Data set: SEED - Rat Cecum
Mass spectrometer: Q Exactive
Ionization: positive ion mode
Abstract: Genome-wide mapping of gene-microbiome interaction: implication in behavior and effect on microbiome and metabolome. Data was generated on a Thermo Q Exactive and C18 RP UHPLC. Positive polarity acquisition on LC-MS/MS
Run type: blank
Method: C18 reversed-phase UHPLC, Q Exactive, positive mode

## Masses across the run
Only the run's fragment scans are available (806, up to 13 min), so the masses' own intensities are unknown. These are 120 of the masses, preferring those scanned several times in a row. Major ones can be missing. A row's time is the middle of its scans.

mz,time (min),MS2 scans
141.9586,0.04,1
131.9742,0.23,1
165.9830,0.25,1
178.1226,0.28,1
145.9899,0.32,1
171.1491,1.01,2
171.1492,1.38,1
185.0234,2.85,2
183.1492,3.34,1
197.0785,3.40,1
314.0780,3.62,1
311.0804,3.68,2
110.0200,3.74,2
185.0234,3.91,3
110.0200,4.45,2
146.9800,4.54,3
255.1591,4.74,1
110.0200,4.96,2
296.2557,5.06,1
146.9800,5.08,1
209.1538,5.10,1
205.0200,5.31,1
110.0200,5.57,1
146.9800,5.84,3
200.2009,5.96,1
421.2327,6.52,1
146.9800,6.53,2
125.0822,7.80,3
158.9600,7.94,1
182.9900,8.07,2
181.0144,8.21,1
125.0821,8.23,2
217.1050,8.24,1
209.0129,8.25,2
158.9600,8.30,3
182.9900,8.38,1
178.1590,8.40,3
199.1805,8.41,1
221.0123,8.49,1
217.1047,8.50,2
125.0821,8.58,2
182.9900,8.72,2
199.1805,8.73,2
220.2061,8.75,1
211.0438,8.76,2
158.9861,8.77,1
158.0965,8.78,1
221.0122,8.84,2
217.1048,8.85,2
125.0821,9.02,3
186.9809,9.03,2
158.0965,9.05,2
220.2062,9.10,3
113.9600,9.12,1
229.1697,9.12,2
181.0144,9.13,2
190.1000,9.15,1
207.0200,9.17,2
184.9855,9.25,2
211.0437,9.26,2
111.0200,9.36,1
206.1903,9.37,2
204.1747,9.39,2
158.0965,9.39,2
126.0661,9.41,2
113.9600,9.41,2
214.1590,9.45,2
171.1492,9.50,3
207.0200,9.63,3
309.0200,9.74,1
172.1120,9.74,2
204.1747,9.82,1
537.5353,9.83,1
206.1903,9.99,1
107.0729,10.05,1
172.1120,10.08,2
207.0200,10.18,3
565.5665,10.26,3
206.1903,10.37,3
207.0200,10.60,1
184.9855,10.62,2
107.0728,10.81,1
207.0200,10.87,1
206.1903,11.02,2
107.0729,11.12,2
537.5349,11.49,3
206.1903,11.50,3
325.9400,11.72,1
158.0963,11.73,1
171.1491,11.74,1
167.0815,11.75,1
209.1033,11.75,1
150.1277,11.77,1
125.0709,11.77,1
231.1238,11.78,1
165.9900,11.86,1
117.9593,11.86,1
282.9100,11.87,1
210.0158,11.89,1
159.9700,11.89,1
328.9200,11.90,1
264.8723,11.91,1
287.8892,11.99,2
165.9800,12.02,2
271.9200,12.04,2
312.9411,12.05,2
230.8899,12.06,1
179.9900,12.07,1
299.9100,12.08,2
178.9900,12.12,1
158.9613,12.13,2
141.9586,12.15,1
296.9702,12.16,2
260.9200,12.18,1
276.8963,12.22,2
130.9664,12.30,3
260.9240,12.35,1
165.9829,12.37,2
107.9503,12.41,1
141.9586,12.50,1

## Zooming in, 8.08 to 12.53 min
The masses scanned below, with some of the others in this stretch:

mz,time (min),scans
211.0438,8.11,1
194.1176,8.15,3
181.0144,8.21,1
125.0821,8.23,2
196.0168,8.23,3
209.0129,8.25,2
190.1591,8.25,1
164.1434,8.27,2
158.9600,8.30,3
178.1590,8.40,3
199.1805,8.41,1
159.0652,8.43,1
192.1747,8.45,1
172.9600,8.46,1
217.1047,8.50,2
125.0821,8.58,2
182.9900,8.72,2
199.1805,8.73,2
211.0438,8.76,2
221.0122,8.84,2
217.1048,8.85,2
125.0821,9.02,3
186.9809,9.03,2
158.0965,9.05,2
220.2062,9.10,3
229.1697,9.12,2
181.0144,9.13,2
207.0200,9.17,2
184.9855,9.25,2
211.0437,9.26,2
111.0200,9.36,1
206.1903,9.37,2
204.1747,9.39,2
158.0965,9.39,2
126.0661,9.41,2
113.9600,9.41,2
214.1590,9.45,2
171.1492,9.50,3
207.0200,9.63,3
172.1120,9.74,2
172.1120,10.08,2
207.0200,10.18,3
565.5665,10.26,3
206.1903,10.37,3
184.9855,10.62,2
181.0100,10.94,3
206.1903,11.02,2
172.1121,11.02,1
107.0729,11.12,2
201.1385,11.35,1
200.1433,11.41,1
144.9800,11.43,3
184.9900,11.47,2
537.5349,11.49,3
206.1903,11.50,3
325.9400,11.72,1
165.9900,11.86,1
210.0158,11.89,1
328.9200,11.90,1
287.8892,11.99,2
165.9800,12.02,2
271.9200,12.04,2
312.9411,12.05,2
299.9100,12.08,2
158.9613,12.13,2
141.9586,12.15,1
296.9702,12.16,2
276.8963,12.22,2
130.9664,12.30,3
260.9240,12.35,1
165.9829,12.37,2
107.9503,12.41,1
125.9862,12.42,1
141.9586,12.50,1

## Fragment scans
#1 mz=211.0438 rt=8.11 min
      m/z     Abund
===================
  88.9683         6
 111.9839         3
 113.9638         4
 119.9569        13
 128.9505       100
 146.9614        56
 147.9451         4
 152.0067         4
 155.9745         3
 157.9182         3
Likely inorganic or metal-containing ion. Estimated probability 0.80.

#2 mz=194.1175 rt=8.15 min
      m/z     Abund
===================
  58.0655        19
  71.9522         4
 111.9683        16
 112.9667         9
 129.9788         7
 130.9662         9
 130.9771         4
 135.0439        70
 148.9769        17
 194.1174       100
Ion C11H16NO2+, likely [M]+ of C11H16NO2; structure open. Estimated probability 0.75.
Possible structures for C11H16NO2 [M]+ (probability): (4-carboxyphenyl)methyl-trimethylazanium, C[N+](C)(C)Cc1ccc(C(=O)O)cc1: 0.53; not listed: 0.47
Assigned peaks: 194.1174 precursor; 135.0439 C8H7O2+ (C3H9N lost); 58.0655 C3H8N+

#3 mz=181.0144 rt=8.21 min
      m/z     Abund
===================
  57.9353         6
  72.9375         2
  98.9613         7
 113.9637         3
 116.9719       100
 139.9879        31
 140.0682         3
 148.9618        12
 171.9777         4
Likely inorganic or metal-containing ion. Estimated probability 0.80.

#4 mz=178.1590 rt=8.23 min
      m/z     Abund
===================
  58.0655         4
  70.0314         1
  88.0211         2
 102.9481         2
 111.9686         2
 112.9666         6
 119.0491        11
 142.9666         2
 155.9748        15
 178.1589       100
Best ion formula, uncertain: C12H20N+.

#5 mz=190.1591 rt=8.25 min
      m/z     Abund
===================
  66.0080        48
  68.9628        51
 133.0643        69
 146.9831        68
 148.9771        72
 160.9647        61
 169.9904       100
Best ion formula, uncertain: C13H20N+. A better scan would help confirm this. Some main peaks are unassigned, so the spectrum may be mixed.

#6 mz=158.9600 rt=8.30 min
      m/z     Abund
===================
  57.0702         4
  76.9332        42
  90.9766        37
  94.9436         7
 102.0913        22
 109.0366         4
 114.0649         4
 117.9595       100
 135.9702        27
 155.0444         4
Likely inorganic or metal-containing ion. Estimated probability 0.80.

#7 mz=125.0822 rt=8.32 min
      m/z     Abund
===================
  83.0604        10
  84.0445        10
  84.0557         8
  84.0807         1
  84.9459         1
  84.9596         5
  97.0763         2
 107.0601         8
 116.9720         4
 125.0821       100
Formula: undetermined. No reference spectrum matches.

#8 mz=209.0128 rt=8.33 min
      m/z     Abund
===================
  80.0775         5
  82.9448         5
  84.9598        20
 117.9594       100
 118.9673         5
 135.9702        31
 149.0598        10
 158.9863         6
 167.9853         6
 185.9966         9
Likely inorganic or metal-containing ion. Estimated probability 0.80.

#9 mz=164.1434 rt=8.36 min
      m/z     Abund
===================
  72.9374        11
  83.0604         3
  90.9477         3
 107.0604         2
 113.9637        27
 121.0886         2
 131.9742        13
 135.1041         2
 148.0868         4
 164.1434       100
Likely inorganic or metal-containing ion. A better scan would help confirm this. Estimated probability 0.78.

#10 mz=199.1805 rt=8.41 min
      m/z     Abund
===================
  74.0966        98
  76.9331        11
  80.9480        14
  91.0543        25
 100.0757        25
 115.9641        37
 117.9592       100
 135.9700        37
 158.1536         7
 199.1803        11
Ion C11H23N2O+, likely [M+H]+ of C11H22N2O; structure open. Some main peaks are unassigned, so the spectrum may be mixed.

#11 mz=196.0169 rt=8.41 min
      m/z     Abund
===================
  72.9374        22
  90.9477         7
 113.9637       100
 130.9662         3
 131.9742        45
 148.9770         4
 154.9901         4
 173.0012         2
Likely inorganic or metal-containing ion. Estimated probability 0.80.

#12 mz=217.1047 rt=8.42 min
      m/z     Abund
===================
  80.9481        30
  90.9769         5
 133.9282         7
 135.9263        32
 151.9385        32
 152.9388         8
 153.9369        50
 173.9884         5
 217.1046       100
Likely inorganic or metal-containing ion. Estimated probability 0.80.

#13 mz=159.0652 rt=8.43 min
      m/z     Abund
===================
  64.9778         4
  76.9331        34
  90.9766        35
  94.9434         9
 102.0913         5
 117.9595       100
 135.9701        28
Likely inorganic or metal-containing ion. Estimated probability 0.80.

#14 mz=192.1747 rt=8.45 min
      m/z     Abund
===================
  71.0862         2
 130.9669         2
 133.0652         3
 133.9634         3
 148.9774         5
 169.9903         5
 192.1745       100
Composition C13H22N+; not identified further. A better scan would help confirm this.

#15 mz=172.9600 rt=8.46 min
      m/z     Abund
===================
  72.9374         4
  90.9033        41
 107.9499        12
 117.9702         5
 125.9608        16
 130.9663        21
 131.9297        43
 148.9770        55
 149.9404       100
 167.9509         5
Likely inorganic or metal-containing ion. Estimated probability 0.80.

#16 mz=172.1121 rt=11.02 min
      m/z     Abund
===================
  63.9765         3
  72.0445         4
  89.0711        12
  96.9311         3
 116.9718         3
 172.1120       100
Best ion formula, uncertain: C12H14N+. A better scan would help confirm this.

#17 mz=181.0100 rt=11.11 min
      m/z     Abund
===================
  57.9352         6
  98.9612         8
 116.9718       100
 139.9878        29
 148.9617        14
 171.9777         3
Likely inorganic or metal-containing ion. Estimated probability 0.80.

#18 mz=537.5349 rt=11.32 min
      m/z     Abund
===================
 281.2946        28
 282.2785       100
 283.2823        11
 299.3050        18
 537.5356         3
Tentatively N-[2-(hexadecanoylamino)ethyl]hexadecanamide, CCCCCCCCCCCCCCCC(=O)NCCNC(=O)CCCCCCCCCCCCCCC or a related isomer (C34H68N2O2, [M+H]+). Estimated probability 0.68. Likely class: Fatty Acyls.
Assigned peaks: 537.5356 precursor; 299.3050 C18H39N2O+; 282.2785 C18H36NO+; 281.2946 C18H37N2+

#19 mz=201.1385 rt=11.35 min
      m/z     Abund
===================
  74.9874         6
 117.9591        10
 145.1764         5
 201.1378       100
Best ion formula, uncertain: C13H17N2+. A better scan would help confirm this.

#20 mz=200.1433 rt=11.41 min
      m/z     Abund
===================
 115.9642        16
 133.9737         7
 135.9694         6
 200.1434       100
Likely inorganic or metal-containing ion. A better scan would help confirm this. Estimated probability 0.78.

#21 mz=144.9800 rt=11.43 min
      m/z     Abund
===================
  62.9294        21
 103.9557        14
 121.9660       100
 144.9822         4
Likely inorganic or metal-containing ion. A better scan would help confirm this. Estimated probability 0.78.

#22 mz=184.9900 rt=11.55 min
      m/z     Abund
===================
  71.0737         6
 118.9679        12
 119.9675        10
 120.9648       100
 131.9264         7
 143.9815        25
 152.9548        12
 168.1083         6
Likely inorganic or metal-containing ion. Estimated probability 0.80.

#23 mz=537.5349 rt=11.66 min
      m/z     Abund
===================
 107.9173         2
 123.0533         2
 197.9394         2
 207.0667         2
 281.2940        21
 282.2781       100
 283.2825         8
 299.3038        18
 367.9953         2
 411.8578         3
Ion C34H69N2O2+, likely [M+H]+ of C34H68N2O2; structure open. A better scan would help confirm this. Estimated probability 0.78.
Assigned peaks: 282.2781 C18H36NO+; 281.2940 C18H37N2+

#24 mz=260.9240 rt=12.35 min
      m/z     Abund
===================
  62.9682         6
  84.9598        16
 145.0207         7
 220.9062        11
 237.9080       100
Likely inorganic or metal-containing ion. A better scan would help confirm this. Estimated probability 0.78.

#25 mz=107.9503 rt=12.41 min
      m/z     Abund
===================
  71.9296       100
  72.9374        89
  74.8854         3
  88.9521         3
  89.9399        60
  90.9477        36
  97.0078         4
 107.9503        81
Likely inorganic or metal-containing ion. Estimated probability 0.80.

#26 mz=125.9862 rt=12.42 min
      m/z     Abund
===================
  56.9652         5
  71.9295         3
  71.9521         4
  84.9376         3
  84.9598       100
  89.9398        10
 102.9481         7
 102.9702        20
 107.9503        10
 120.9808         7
Likely inorganic or metal-containing ion. Estimated probability 0.80.

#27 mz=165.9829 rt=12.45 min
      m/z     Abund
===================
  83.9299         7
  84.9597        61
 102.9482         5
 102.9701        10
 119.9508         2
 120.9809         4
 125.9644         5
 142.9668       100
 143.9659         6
Likely inorganic or metal-containing ion. Estimated probability 0.80.

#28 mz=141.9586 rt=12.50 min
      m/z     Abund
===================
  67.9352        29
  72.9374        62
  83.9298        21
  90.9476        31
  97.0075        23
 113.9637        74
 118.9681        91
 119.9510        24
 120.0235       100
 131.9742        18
Likely inorganic or metal-containing ion. Estimated probability 0.80.

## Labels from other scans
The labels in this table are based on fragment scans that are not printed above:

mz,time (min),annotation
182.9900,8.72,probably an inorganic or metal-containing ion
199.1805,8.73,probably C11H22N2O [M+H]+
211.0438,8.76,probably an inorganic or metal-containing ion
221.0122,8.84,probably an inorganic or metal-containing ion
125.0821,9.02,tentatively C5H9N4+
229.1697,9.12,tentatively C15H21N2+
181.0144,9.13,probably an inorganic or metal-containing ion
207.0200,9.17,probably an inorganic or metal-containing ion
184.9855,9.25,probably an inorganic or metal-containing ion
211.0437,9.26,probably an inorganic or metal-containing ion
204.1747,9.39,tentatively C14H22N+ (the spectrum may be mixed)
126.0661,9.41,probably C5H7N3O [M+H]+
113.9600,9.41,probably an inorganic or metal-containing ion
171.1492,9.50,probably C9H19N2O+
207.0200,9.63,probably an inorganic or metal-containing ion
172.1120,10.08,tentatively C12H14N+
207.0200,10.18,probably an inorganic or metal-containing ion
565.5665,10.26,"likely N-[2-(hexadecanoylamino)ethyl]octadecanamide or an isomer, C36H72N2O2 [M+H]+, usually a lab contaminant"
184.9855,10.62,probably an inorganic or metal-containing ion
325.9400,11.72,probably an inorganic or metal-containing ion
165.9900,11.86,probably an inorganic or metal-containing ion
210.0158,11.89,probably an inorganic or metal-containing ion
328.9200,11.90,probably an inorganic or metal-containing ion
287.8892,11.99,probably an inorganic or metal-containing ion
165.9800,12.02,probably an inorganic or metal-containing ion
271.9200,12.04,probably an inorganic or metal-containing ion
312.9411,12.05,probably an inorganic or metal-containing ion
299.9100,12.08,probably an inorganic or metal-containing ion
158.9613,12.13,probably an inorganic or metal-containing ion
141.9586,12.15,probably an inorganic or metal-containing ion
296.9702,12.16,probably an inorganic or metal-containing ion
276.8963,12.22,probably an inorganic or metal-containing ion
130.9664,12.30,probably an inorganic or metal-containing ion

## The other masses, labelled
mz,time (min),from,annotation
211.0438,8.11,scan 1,probably an inorganic or metal-containing ion
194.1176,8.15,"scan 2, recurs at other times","probably C11H16NO2 [M]+ (perhaps background, or a peak's tail)"
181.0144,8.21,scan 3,probably an inorganic or metal-containing ion
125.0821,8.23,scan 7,no label
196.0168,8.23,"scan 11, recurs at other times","probably an inorganic or metal-containing ion (perhaps background, or a peak's tail)"
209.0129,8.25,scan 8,probably an inorganic or metal-containing ion
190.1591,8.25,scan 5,tentatively C13H20N+ (the spectrum may be mixed)
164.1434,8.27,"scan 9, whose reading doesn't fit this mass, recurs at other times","no label (perhaps background, or a peak's tail)"
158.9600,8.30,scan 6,probably an inorganic or metal-containing ion
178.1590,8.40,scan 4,tentatively C12H20N+
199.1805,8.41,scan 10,probably C11H22N2O [M+H]+ (the spectrum may be mixed)
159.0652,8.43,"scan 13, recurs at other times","probably an inorganic or metal-containing ion (perhaps background, or a peak's tail)"
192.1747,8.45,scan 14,probably C13H22N+
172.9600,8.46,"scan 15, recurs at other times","probably an inorganic or metal-containing ion (perhaps background, or a peak's tail)"
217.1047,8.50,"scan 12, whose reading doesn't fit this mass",no label
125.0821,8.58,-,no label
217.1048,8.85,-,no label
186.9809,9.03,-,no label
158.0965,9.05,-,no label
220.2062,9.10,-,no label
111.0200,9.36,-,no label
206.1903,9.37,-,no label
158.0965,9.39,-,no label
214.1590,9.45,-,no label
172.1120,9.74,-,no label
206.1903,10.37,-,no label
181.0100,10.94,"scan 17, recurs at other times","probably an inorganic or metal-containing ion (perhaps background, or a peak's tail)"
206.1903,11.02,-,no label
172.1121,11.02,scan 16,tentatively C12H14N+
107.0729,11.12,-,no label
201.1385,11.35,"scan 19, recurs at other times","tentatively C13H17N2+ (perhaps background, or a peak's tail)"
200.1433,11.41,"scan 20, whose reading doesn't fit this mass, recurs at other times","no label (perhaps background, or a peak's tail)"
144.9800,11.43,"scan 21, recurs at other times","probably an inorganic or metal-containing ion (perhaps background, or a peak's tail)"
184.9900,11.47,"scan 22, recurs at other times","probably an inorganic or metal-containing ion (perhaps background, or a peak's tail)"
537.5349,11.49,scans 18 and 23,"tentatively N-[2-(hexadecanoylamino)ethyl]hexadecanamide or an isomer, C34H68N2O2 [M+H]+, usually a lab contaminant"
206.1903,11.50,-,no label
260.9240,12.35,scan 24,probably an inorganic or metal-containing ion
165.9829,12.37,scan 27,probably an inorganic or metal-containing ion
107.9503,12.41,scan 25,probably an inorganic or metal-containing ion
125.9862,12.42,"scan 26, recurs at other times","probably an inorganic or metal-containing ion (perhaps background, or a peak's tail)"
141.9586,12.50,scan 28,probably an inorganic or metal-containing ion